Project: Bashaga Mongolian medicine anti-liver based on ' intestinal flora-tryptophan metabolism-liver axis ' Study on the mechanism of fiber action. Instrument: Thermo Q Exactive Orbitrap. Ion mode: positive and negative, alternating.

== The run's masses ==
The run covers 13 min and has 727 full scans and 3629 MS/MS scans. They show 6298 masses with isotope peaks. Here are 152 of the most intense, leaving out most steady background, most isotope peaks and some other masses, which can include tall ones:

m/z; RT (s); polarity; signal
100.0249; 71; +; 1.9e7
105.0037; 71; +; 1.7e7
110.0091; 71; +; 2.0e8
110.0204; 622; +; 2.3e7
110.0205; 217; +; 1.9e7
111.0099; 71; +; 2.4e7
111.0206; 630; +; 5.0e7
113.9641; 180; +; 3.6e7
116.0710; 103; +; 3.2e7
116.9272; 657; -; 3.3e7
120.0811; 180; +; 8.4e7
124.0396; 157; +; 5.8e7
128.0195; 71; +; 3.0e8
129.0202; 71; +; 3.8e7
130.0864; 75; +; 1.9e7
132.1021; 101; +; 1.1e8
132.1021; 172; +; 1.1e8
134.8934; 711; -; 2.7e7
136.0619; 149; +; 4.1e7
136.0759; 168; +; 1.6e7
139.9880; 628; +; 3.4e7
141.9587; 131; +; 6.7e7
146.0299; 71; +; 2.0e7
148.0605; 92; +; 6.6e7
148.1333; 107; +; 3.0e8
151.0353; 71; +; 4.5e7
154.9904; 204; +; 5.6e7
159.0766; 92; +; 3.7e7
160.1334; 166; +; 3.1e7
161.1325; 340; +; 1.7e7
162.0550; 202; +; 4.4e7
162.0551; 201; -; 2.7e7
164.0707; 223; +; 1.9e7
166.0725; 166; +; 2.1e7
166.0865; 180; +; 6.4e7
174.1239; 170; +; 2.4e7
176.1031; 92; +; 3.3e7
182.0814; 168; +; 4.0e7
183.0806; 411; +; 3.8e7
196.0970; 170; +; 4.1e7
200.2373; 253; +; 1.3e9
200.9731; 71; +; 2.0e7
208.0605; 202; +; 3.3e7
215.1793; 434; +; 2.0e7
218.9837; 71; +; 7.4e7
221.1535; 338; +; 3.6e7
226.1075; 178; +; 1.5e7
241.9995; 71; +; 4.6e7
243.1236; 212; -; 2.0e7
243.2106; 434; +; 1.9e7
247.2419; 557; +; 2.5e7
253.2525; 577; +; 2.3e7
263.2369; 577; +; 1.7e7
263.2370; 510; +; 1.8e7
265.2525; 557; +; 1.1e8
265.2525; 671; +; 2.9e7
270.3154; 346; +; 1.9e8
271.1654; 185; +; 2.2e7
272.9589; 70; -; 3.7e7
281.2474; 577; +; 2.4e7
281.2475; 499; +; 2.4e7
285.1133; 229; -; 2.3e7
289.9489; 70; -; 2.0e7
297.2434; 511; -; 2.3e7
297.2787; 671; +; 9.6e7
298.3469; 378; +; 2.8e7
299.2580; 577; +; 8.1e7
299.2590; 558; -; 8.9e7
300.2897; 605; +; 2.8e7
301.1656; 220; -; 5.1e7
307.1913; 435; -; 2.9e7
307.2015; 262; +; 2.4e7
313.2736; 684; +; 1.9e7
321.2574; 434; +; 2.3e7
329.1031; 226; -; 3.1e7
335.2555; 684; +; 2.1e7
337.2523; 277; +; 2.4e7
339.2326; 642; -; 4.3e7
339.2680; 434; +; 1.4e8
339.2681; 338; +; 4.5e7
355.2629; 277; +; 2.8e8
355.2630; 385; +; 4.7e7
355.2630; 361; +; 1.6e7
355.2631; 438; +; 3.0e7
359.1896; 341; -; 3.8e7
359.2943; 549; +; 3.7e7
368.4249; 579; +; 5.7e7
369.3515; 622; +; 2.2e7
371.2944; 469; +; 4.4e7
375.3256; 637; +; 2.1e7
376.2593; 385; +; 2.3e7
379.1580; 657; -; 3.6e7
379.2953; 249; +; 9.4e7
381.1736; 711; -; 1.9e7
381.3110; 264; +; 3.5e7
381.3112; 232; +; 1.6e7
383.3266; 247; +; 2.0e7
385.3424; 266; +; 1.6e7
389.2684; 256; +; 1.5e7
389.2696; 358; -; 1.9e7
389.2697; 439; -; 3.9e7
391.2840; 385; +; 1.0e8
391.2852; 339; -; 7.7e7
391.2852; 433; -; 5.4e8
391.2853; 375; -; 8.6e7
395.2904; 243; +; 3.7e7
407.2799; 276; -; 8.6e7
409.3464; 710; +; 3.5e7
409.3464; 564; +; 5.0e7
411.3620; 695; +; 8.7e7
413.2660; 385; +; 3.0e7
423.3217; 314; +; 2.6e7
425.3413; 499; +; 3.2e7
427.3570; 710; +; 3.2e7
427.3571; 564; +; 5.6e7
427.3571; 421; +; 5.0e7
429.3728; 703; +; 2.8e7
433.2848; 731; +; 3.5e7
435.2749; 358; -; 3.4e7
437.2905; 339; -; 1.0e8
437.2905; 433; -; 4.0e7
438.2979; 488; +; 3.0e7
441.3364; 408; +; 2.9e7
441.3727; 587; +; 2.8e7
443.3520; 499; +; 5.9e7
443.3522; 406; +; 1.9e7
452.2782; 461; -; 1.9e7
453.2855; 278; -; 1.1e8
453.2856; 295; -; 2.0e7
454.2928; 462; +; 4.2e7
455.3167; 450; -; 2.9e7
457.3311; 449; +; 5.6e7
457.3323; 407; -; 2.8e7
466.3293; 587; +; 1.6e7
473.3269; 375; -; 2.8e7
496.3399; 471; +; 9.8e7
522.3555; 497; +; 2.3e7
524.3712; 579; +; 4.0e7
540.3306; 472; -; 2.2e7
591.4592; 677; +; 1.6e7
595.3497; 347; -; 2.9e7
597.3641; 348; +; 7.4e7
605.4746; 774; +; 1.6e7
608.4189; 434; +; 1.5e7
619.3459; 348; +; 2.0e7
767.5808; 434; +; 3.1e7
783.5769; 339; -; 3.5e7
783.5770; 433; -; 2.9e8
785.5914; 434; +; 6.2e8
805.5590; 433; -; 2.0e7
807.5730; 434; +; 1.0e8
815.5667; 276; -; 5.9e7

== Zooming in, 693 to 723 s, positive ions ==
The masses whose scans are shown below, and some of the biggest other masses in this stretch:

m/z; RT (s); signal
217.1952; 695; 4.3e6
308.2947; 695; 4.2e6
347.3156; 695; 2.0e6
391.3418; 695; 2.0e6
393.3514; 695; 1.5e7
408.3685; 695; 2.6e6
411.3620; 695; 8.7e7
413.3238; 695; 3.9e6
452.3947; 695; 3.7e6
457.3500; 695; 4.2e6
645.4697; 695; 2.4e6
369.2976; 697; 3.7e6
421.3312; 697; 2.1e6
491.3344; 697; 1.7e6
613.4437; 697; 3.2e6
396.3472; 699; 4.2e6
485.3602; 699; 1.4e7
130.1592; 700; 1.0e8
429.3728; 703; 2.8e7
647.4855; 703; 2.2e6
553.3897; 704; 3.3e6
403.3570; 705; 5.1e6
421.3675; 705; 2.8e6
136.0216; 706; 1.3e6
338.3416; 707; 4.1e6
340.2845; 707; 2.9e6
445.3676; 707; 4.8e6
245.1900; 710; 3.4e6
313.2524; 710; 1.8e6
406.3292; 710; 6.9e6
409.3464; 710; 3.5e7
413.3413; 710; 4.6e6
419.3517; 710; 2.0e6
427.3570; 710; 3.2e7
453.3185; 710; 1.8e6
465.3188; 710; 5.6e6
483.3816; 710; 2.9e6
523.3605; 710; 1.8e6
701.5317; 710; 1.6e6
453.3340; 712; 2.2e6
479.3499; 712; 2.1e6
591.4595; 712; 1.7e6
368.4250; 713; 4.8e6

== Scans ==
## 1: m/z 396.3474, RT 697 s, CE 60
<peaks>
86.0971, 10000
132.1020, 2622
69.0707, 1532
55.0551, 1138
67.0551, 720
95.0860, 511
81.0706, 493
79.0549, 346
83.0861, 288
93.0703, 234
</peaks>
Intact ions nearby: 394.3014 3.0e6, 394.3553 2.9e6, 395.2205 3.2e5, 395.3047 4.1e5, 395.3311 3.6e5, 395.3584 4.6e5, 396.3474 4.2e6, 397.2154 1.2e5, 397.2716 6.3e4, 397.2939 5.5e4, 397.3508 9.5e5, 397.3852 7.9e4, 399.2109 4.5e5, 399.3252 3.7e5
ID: Ion C24H46NO3+, likely [M+H]+ of C24H45NO3; structure open. Likely class: Carboxylic acids and derivatives.
Peak formulas, by exact mass:
  55.0551 = C4H7+
  67.0551 = C5H7+
  69.0707 = C5H9+
  81.0706 = C6H9+
  86.0971 = C5H12N+
  95.0860 = C7H11+
  132.1020 = C6H14NO2+

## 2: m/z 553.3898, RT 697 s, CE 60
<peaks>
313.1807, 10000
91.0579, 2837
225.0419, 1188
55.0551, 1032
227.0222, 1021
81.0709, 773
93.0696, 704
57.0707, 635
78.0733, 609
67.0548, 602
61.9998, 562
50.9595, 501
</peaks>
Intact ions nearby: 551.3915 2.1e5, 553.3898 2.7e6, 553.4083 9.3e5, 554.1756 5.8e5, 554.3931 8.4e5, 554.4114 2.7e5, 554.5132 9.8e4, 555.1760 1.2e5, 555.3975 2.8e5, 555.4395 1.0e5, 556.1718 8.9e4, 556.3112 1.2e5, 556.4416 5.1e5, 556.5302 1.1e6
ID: Fragments with one fitting formula: 67.0548 C5H7+. Formula: undetermined. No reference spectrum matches.

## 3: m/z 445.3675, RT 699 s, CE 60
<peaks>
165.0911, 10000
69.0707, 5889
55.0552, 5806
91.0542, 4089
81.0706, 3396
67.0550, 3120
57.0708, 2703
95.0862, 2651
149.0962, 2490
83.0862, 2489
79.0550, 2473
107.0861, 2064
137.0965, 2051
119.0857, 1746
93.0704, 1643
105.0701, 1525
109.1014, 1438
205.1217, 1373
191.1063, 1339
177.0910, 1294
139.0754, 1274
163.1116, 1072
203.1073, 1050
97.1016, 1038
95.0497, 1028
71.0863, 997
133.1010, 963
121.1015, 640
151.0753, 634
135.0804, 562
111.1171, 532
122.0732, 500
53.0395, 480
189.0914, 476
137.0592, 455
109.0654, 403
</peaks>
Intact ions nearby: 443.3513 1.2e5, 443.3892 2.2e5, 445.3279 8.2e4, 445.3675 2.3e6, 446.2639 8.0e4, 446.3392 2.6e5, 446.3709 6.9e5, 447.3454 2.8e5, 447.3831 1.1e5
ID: Composition C29H49O3+; not identified further. Likely class: Prenol lipids.
Peak formulas, by exact mass:
  53.0395 = C4H5+
  55.0552 = C4H7+
  57.0708 = C4H9+
  67.0550 = C5H7+
  69.0707 = C5H9+
  71.0863 = C5H11+
  79.0550 = C6H7+
  81.0706 = C6H9+
  83.0862 = C6H11+
  91.0542 = C7H7+
  93.0704 = C7H9+
  95.0497 = C6H7O+
  95.0862 = C7H11+
  97.1016 = C7H13+
  105.0701 = C8H9+
  107.0861 = C8H11+
  109.0654 = C7H9O+
  109.1014 = C8H13+
  111.1171 = C8H15+
  119.0857 = C9H11+
  121.1015 = C9H13+
  133.1010 = C10H13+
  135.0804 = C9H11O+
  137.0965 = C9H13O+
  139.0754 = C8H11O2+
  149.0962 = C10H13O+
  151.0753 = C9H11O2+
  163.1116 = C11H15O+
  165.0911 = C10H13O2+
  177.0910 = C11H13O2+
  189.0914 = C12H13O2+
  203.1073 = C13H15O2+

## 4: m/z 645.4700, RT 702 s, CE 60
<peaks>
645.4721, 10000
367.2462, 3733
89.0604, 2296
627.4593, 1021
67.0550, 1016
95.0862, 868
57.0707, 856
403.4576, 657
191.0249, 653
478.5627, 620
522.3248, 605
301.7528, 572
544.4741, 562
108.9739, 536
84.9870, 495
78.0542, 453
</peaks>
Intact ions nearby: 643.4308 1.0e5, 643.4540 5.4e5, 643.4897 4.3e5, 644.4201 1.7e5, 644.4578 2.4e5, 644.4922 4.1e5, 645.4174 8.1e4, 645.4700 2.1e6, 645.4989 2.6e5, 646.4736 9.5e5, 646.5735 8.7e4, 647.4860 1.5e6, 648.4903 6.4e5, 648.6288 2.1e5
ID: Fragments with one fitting formula: 95.0862 C7H11+, 89.0604 C4H9O2+. Formula: undetermined. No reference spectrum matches.

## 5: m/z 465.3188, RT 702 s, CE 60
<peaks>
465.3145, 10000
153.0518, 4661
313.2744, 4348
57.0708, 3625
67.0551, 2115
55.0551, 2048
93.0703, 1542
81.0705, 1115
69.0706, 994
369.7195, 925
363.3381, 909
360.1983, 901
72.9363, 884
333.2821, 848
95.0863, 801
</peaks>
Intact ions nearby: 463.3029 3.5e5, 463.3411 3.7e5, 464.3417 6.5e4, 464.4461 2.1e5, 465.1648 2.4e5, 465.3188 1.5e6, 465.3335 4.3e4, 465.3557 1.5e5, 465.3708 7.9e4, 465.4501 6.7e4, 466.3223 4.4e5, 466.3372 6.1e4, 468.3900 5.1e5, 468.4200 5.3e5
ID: Fragments with one fitting formula: 95.0863 C7H11+, 93.0703 C7H9+, 81.0705 C6H9+, 69.0706 C5H9+. Formula: undetermined. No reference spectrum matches.

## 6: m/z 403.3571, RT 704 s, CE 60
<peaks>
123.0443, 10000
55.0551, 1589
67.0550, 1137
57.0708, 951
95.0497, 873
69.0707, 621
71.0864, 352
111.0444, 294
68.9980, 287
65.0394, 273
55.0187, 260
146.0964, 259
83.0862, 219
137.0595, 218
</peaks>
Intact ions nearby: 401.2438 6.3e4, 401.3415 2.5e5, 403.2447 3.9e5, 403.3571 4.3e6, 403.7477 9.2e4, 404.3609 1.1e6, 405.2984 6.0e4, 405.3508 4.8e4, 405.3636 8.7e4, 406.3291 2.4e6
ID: Composition C27H47O2+; not identified further.
Peak formulas, by exact mass:
  55.0551 = C4H7+
  57.0708 = C4H9+
  67.0550 = C5H7+
  69.0707 = C5H9+
  95.0497 = C6H7O+
  123.0443 = C7H7O2+
Chance of each structure for C27H46O2 [M+H]+:
  0.14 2-henicos-1-enylbenzene-1,3-diol, CCCCCCCCCCCCCCCCCCCC=Cc1c(O)cccc1O
  0.05 CCCCCCCCCCCCCCCCCCCCCC1=CC(=O)C=CC1=O (in silico)
  0.81 other

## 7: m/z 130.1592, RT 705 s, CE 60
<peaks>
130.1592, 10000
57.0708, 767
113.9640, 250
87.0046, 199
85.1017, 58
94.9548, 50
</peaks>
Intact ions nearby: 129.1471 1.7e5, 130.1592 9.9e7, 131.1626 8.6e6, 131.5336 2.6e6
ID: Composition C8H20N+; not identified further. Likely class: Organonitrogen compounds.
Peak formulas, by exact mass:
  57.0708 = C4H9+
  85.1017 = C6H13+
  130.1592 = precursor

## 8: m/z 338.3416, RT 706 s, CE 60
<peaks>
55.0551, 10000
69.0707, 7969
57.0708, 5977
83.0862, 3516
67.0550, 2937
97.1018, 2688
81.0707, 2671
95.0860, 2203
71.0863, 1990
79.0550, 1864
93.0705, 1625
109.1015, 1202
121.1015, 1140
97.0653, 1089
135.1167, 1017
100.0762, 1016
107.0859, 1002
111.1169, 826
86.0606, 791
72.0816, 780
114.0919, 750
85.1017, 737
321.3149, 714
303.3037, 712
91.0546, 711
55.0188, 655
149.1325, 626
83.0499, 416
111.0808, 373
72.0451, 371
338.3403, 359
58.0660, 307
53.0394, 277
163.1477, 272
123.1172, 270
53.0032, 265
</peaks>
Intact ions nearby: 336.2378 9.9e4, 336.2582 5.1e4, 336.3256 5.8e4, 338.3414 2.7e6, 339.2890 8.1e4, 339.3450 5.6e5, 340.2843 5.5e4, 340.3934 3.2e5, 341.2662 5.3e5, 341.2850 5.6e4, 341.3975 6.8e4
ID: Ion C22H44NO+, likely [M+H]+ of C22H43NO; structure open. Likely class: Fatty Acyls.
Peak formulas, by exact mass:
  55.0188 = C3H3O+
  55.0551 = C4H7+
  57.0708 = C4H9+
  67.0550 = C5H7+
  69.0707 = C5H9+
  71.0863 = C5H11+
  72.0816 = C4H10N+
  79.0550 = C6H7+
  81.0707 = C6H9+
  83.0499 = C5H7O+
  83.0862 = C6H11+
  85.1017 = C6H13+
  86.0606 = C4H8NO+
  91.0546 = C7H7+
  93.0705 = C7H9+
  95.0860 = C7H11+
  97.0653 = C6H9O+
  97.1018 = C7H13+
  100.0762 = C5H10NO+
  107.0859 = C8H11+
  109.1015 = C8H13+
  111.1169 = C8H15+
  114.0919 = C6H12NO+
  121.1015 = C9H13+
  135.1167 = C10H15+
  149.1325 = C11H17+
  338.3403 = precursor

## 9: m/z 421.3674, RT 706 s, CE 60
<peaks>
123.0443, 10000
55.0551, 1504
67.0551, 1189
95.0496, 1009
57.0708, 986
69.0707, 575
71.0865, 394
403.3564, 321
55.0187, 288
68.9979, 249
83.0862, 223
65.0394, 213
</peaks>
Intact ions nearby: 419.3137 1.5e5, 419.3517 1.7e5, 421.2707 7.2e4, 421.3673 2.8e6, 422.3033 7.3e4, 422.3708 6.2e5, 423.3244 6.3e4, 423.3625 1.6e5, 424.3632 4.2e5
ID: Ion C27H49O3+, likely [M+H]+ of C27H48O3; structure open.
Peak formulas, by exact mass:
  55.0551 = C4H7+
  57.0708 = C4H9+
  67.0551 = C5H7+
  69.0707 = C5H9+
  95.0496 = C6H7O+
  123.0443 = C7H7O2+
Chance of each structure for C27H48O3 [M+H]+:
  0.14 5-(2-hydroxyhenicosyl)benzene-1,3-diol, CCCCCCCCCCCCCCCCCCCC(O)Cc1cc(O)cc(O)c1 (in silico)
  0.04 (2,4-didecoxyphenyl)methanol, CCCCCCCCCCOc1ccc(CO)c(OCCCCCCCCCC)c1
  0.03 CCCCCCC(O)CCCCCCCCCCCCCCc1cc(O)cc(O)c1 (in silico)
  0.79 other

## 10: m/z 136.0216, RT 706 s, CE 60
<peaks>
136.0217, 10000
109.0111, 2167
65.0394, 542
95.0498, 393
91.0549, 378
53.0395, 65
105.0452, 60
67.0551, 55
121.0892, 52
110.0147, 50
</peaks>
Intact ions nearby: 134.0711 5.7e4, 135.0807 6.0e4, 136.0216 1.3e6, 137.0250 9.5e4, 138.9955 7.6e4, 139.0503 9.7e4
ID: Composition C7H6NS+; not identified further. Likely class: Benzothiazoles.
Peak formulas, by exact mass:
  65.0394 = C5H5+
  109.0111 = C6H5S+
  136.0217 = precursor

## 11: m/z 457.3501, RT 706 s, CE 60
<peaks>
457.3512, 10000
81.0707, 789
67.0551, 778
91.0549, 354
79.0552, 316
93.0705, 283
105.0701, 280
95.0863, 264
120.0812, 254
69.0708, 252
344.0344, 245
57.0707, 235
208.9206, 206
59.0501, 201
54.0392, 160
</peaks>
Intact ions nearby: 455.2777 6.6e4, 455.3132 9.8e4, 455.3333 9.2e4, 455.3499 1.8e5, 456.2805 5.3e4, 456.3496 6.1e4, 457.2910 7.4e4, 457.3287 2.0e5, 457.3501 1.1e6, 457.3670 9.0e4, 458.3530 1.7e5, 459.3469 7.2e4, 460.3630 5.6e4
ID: Fragments with one fitting formula: 120.0812 C8H10N+, 105.0701 C8H9+, 95.0863 C7H11+, 93.0705 C7H9+, 91.0549 C7H7+, 81.0707 C6H9+. Formula: undetermined. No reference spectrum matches.

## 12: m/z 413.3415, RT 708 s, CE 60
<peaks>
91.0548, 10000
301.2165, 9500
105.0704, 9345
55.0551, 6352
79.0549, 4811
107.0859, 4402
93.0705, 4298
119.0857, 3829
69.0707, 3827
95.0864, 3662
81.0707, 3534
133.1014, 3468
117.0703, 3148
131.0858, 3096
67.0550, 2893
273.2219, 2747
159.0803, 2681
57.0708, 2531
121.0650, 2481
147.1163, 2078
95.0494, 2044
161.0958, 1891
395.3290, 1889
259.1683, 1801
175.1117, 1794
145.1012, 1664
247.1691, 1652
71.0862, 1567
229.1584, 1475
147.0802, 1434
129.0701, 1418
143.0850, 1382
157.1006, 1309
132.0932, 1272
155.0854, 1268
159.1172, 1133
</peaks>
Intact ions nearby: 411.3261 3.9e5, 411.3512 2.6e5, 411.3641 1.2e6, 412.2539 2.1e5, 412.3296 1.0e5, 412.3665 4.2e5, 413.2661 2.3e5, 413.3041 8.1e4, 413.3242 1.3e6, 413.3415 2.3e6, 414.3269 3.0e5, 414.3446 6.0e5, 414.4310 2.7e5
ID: Composition C28H45O2+; not identified further.
Peak formulas, by exact mass:
  55.0551 = C4H7+
  57.0708 = C4H9+
  67.0550 = C5H7+
  69.0707 = C5H9+
  71.0862 = C5H11+
  79.0549 = C6H7+
  81.0707 = C6H9+
  91.0548 = C7H7+
  93.0705 = C7H9+
  95.0494 = C6H7O+
  95.0864 = C7H11+
  105.0704 = C8H9+
  107.0859 = C8H11+
  117.0703 = C9H9+
  119.0857 = C9H11+
  121.0650 = C8H9O+
  129.0701 = C10H9+
  131.0858 = C10H11+
  132.0932 = C10H12+•
  133.1014 = C10H13+
  145.1012 = C11H13+
  147.0802 = C10H11O+
  155.0854 = C12H11+
  159.0803 = C11H11O+
  159.1172 = C12H15+
  161.0958 = C11H13O+
  175.1117 = C12H15O+
  273.2219 = C19H29O+

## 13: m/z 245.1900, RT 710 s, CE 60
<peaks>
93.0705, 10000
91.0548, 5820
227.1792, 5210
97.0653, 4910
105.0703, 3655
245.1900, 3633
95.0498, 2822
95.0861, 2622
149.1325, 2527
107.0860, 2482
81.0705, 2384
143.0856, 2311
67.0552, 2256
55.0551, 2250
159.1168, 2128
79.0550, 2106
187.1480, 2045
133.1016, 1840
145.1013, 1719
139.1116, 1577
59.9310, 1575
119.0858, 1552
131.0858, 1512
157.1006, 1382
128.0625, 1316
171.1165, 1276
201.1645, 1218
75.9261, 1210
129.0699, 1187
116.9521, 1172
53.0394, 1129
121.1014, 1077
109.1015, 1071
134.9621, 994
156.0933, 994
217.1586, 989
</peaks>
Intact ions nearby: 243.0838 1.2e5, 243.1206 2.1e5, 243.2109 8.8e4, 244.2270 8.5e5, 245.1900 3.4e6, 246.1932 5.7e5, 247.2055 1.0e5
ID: Composition C17H25O+; not identified further.
Peak formulas, by exact mass:
  53.0394 = C4H5+
  55.0551 = C4H7+
  67.0552 = C5H7+
  79.0550 = C6H7+
  81.0705 = C6H9+
  91.0548 = C7H7+
  93.0705 = C7H9+
  95.0498 = C6H7O+
  95.0861 = C7H11+
  97.0653 = C6H9O+
  105.0703 = C8H9+
  107.0860 = C8H11+
  109.1015 = C8H13+
  119.0858 = C9H11+
  121.1014 = C9H13+
  128.0625 = C10H8+•
  129.0699 = C10H9+
  131.0858 = C10H11+
  133.1016 = C10H13+
  139.1116 = C9H15O+
  143.0856 = C11H11+
  145.1013 = C11H13+
  149.1325 = C11H17+
  159.1168 = C12H15+
  187.1480 = C14H19+
  201.1645 = C15H21+
  245.1900 = precursor

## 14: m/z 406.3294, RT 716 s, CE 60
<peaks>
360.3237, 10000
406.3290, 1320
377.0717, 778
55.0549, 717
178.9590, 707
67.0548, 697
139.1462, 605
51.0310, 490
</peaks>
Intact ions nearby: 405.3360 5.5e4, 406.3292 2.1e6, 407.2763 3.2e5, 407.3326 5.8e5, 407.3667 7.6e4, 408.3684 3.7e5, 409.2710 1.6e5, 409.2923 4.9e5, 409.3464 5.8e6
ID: Composition C23H45NNaO3+; not identified further. A better scan would help confirm this.

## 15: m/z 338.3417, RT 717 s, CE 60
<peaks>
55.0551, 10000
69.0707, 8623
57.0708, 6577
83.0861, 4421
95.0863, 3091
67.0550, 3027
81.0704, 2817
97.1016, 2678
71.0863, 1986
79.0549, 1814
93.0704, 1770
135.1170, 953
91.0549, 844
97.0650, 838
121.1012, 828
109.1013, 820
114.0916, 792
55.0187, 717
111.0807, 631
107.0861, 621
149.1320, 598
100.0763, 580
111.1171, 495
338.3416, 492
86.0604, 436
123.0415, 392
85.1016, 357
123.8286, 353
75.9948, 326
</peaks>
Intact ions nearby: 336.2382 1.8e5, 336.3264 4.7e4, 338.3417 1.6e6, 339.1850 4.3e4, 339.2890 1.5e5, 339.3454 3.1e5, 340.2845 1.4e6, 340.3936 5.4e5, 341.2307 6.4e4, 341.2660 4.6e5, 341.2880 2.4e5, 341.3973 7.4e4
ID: Composition C22H44NO+; not identified further.
Peak formulas, by exact mass:
  55.0187 = C3H3O+
  55.0551 = C4H7+
  57.0708 = C4H9+
  67.0550 = C5H7+
  69.0707 = C5H9+
  71.0863 = C5H11+
  79.0549 = C6H7+
  81.0704 = C6H9+
  83.0861 = C6H11+
  86.0604 = C4H8NO+
  91.0549 = C7H7+
  93.0704 = C7H9+
  95.0863 = C7H11+
  97.0650 = C6H9O+
  97.1016 = C7H13+
  100.0763 = C5H10NO+
  107.0861 = C8H11+
  109.1013 = C8H13+
  111.0807 = C7H11O+
  111.1171 = C8H15+
  114.0916 = C6H12NO+
  121.1012 = C9H13+
  135.1170 = C10H15+
  338.3416 = precursor

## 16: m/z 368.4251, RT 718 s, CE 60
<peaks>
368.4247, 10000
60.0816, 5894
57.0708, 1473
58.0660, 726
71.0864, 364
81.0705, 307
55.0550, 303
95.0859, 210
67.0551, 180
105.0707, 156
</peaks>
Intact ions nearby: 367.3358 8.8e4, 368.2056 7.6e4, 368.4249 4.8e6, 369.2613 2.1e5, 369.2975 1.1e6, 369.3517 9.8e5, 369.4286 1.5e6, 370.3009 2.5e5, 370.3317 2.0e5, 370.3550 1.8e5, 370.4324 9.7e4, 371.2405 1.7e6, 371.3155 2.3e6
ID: Ion C25H54N+, likely [M]+ of C25H54N; structure open. Likely class: Organonitrogen compounds.
Peak formulas, by exact mass:
  55.0550 = C4H7+
  57.0708 = C4H9+
  58.0660 = C3H8N+
  60.0816 = C3H10N+
  71.0864 = C5H11+
  368.4247 = precursor
Chance of each structure for C25H54N [M]+:
  0.57 docosyl(trimethyl)azanium, CCCCCCCCCCCCCCCCCCCCCC[N+](C)(C)C
  0.43 other

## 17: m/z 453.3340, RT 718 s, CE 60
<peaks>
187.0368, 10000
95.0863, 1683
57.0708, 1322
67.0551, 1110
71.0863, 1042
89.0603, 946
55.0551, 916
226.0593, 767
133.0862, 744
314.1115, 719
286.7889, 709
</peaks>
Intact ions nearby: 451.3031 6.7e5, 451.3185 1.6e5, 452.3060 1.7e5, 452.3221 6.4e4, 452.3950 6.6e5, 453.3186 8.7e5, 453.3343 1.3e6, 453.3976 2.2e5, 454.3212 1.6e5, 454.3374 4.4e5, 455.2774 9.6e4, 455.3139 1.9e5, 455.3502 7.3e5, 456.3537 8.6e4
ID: Composition C28H46NaO3+; not identified further. Another ion of the same compound would help confirm this.
Peak formulas, by exact mass:
  55.0551 = C4H7+
  57.0708 = C4H9+
  67.0551 = C5H7+
  71.0863 = C5H11+
  95.0863 = C7H11+
  187.0368 = C9H8NaO3+

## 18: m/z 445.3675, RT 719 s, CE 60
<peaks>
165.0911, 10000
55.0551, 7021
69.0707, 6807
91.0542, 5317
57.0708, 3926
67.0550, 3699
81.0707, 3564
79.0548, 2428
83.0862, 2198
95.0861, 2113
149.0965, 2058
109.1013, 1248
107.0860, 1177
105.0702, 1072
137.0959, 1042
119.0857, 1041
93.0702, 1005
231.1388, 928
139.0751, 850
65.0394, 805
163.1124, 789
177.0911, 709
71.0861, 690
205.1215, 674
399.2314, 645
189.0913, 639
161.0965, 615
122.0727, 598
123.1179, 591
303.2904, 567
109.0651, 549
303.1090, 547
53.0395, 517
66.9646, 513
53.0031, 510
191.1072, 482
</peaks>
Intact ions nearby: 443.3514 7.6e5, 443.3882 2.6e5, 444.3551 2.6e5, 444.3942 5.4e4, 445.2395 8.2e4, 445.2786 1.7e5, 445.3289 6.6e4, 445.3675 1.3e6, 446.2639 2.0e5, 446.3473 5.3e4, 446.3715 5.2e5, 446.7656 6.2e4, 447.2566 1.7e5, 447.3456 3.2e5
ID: Composition C29H49O3+; not identified further. Likely class: Prenol lipids.
Peak formulas, by exact mass:
  53.0031 = C3HO+
  53.0395 = C4H5+
  55.0551 = C4H7+
  57.0708 = C4H9+
  65.0394 = C5H5+
  67.0550 = C5H7+
  69.0707 = C5H9+
  71.0861 = C5H11+
  79.0548 = C6H7+
  81.0707 = C6H9+
  83.0862 = C6H11+
  91.0542 = C7H7+
  93.0702 = C7H9+
  95.0861 = C7H11+
  105.0702 = C8H9+
  107.0860 = C8H11+
  109.0651 = C7H9O+
  109.1013 = C8H13+
  119.0857 = C9H11+
  123.1179 = C9H15+
  137.0959 = C9H13O+
  139.0751 = C8H11O2+
  149.0965 = C10H13O+
  161.0965 = C11H13O+
  163.1124 = C11H15O+
  165.0911 = C10H13O2+
  177.0911 = C11H13O2+
  189.0913 = C12H13O2+
  191.1072 = C12H15O2+
  231.1388 = C15H19O2+
  303.2904 = C18H39O3+

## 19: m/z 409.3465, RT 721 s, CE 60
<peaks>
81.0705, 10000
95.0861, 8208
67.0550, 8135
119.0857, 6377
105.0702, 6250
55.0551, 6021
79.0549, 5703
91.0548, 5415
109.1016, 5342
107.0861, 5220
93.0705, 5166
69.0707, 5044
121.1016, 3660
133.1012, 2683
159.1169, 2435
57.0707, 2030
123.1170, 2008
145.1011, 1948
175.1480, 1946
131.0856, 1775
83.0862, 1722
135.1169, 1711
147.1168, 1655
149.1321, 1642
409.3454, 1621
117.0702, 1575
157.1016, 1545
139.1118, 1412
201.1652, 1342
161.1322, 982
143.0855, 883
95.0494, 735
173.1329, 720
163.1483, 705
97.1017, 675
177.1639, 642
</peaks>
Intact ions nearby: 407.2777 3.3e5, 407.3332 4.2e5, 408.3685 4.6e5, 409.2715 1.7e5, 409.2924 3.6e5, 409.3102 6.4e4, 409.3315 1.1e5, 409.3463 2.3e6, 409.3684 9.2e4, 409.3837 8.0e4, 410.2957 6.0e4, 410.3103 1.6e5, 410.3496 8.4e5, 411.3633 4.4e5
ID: Composition C29H45O+; not identified further.
Peak formulas, by exact mass:
  55.0551 = C4H7+
  57.0707 = C4H9+
  67.0550 = C5H7+
  69.0707 = C5H9+
  79.0549 = C6H7+
  81.0705 = C6H9+
  83.0862 = C6H11+
  91.0548 = C7H7+
  93.0705 = C7H9+
  95.0494 = C6H7O+
  95.0861 = C7H11+
  97.1017 = C7H13+
  105.0702 = C8H9+
  107.0861 = C8H11+
  109.1016 = C8H13+
  117.0702 = C9H9+
  119.0857 = C9H11+
  121.1016 = C9H13+
  123.1170 = C9H15+
  131.0856 = C10H11+
  133.1012 = C10H13+
  135.1169 = C10H15+
  139.1118 = C9H15O+
  143.0855 = C11H11+
  145.1011 = C11H13+
  147.1168 = C11H15+
  157.1016 = C12H13+
  159.1169 = C12H15+
  163.1483 = C12H19+
  173.1329 = C13H17+
  175.1480 = C13H19+
  177.1639 = C13H21+
  201.1652 = C15H21+
  409.3454 = precursor

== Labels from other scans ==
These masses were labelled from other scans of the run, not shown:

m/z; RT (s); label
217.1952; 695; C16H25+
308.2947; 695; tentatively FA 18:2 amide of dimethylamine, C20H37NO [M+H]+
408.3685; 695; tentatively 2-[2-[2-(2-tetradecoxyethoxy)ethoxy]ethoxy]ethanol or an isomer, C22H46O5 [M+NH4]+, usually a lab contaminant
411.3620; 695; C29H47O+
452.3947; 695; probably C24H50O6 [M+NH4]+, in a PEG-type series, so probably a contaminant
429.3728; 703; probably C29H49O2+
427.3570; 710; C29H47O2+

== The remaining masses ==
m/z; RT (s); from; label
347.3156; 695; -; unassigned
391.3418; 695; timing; probably [M+H]+ of the molecule that gives 408.3685 (C22H46O5), usually a lab contaminant
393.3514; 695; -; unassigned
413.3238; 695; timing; probably [M+Na]+ of the molecule that gives 408.3685 (C22H46O5), usually a lab contaminant
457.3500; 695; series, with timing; probably [M+Na]+ of the molecule that gives 452.3947 (C24H50O6), in a PEG-type series, so probably a contaminant
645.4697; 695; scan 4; unassigned
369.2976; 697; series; probably a PEG-type polymer or detergent, in a series with steps of C2H4O
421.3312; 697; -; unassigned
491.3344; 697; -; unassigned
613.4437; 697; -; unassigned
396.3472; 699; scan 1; probably C24H45NO3 [M+H]+
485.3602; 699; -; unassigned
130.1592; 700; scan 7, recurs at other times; C8H20N+ (perhaps background, or a peak's tail)
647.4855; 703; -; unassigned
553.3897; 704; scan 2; unassigned
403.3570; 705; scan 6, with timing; probably [M+H-H2O]+ of the molecule that gives 421.3675 (C27H48O3)
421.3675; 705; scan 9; probably C27H48O3 [M+H]+
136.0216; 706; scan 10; C7H6NS+
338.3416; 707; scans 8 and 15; probably C22H43NO [M+H]+
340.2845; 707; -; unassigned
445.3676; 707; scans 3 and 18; C29H49O3+
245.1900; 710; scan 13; C17H25O+
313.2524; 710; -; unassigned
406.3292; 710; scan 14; probably C23H45NNaO3+
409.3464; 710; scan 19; C29H45O+
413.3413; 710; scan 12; C28H45O2+
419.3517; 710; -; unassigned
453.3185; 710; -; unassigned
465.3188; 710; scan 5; unassigned
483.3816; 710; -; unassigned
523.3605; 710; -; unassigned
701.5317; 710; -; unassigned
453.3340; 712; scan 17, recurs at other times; probably C28H46NaO3+ (perhaps background, or a peak's tail)
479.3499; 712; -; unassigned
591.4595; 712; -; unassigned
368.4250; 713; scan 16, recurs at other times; probably C25H54N [M]+ (perhaps background, or a peak's tail)

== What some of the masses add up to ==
- At 695 s, 3 masses probably come from one molecule, tentatively 2-[2-[2-(2-tetradecoxyethoxy)ethoxy]ethoxy]ethanol or an isomer (C22H46O5), usually a lab contaminant: 408.3685 [M+NH4]+, 391.3418 [M+H]+ and 413.3238 [M+Na]+.
- At 695 s, 2 masses probably come from one molecule, C24H50O6, in a PEG-type series, so probably a contaminant: 452.3947 [M+NH4]+ and 457.3500 [M+Na]+.
- At 705 s, 2 masses probably come from one molecule, C27H48O3: 421.3675 [M+H]+ and 403.3570 [M+H-H2O]+.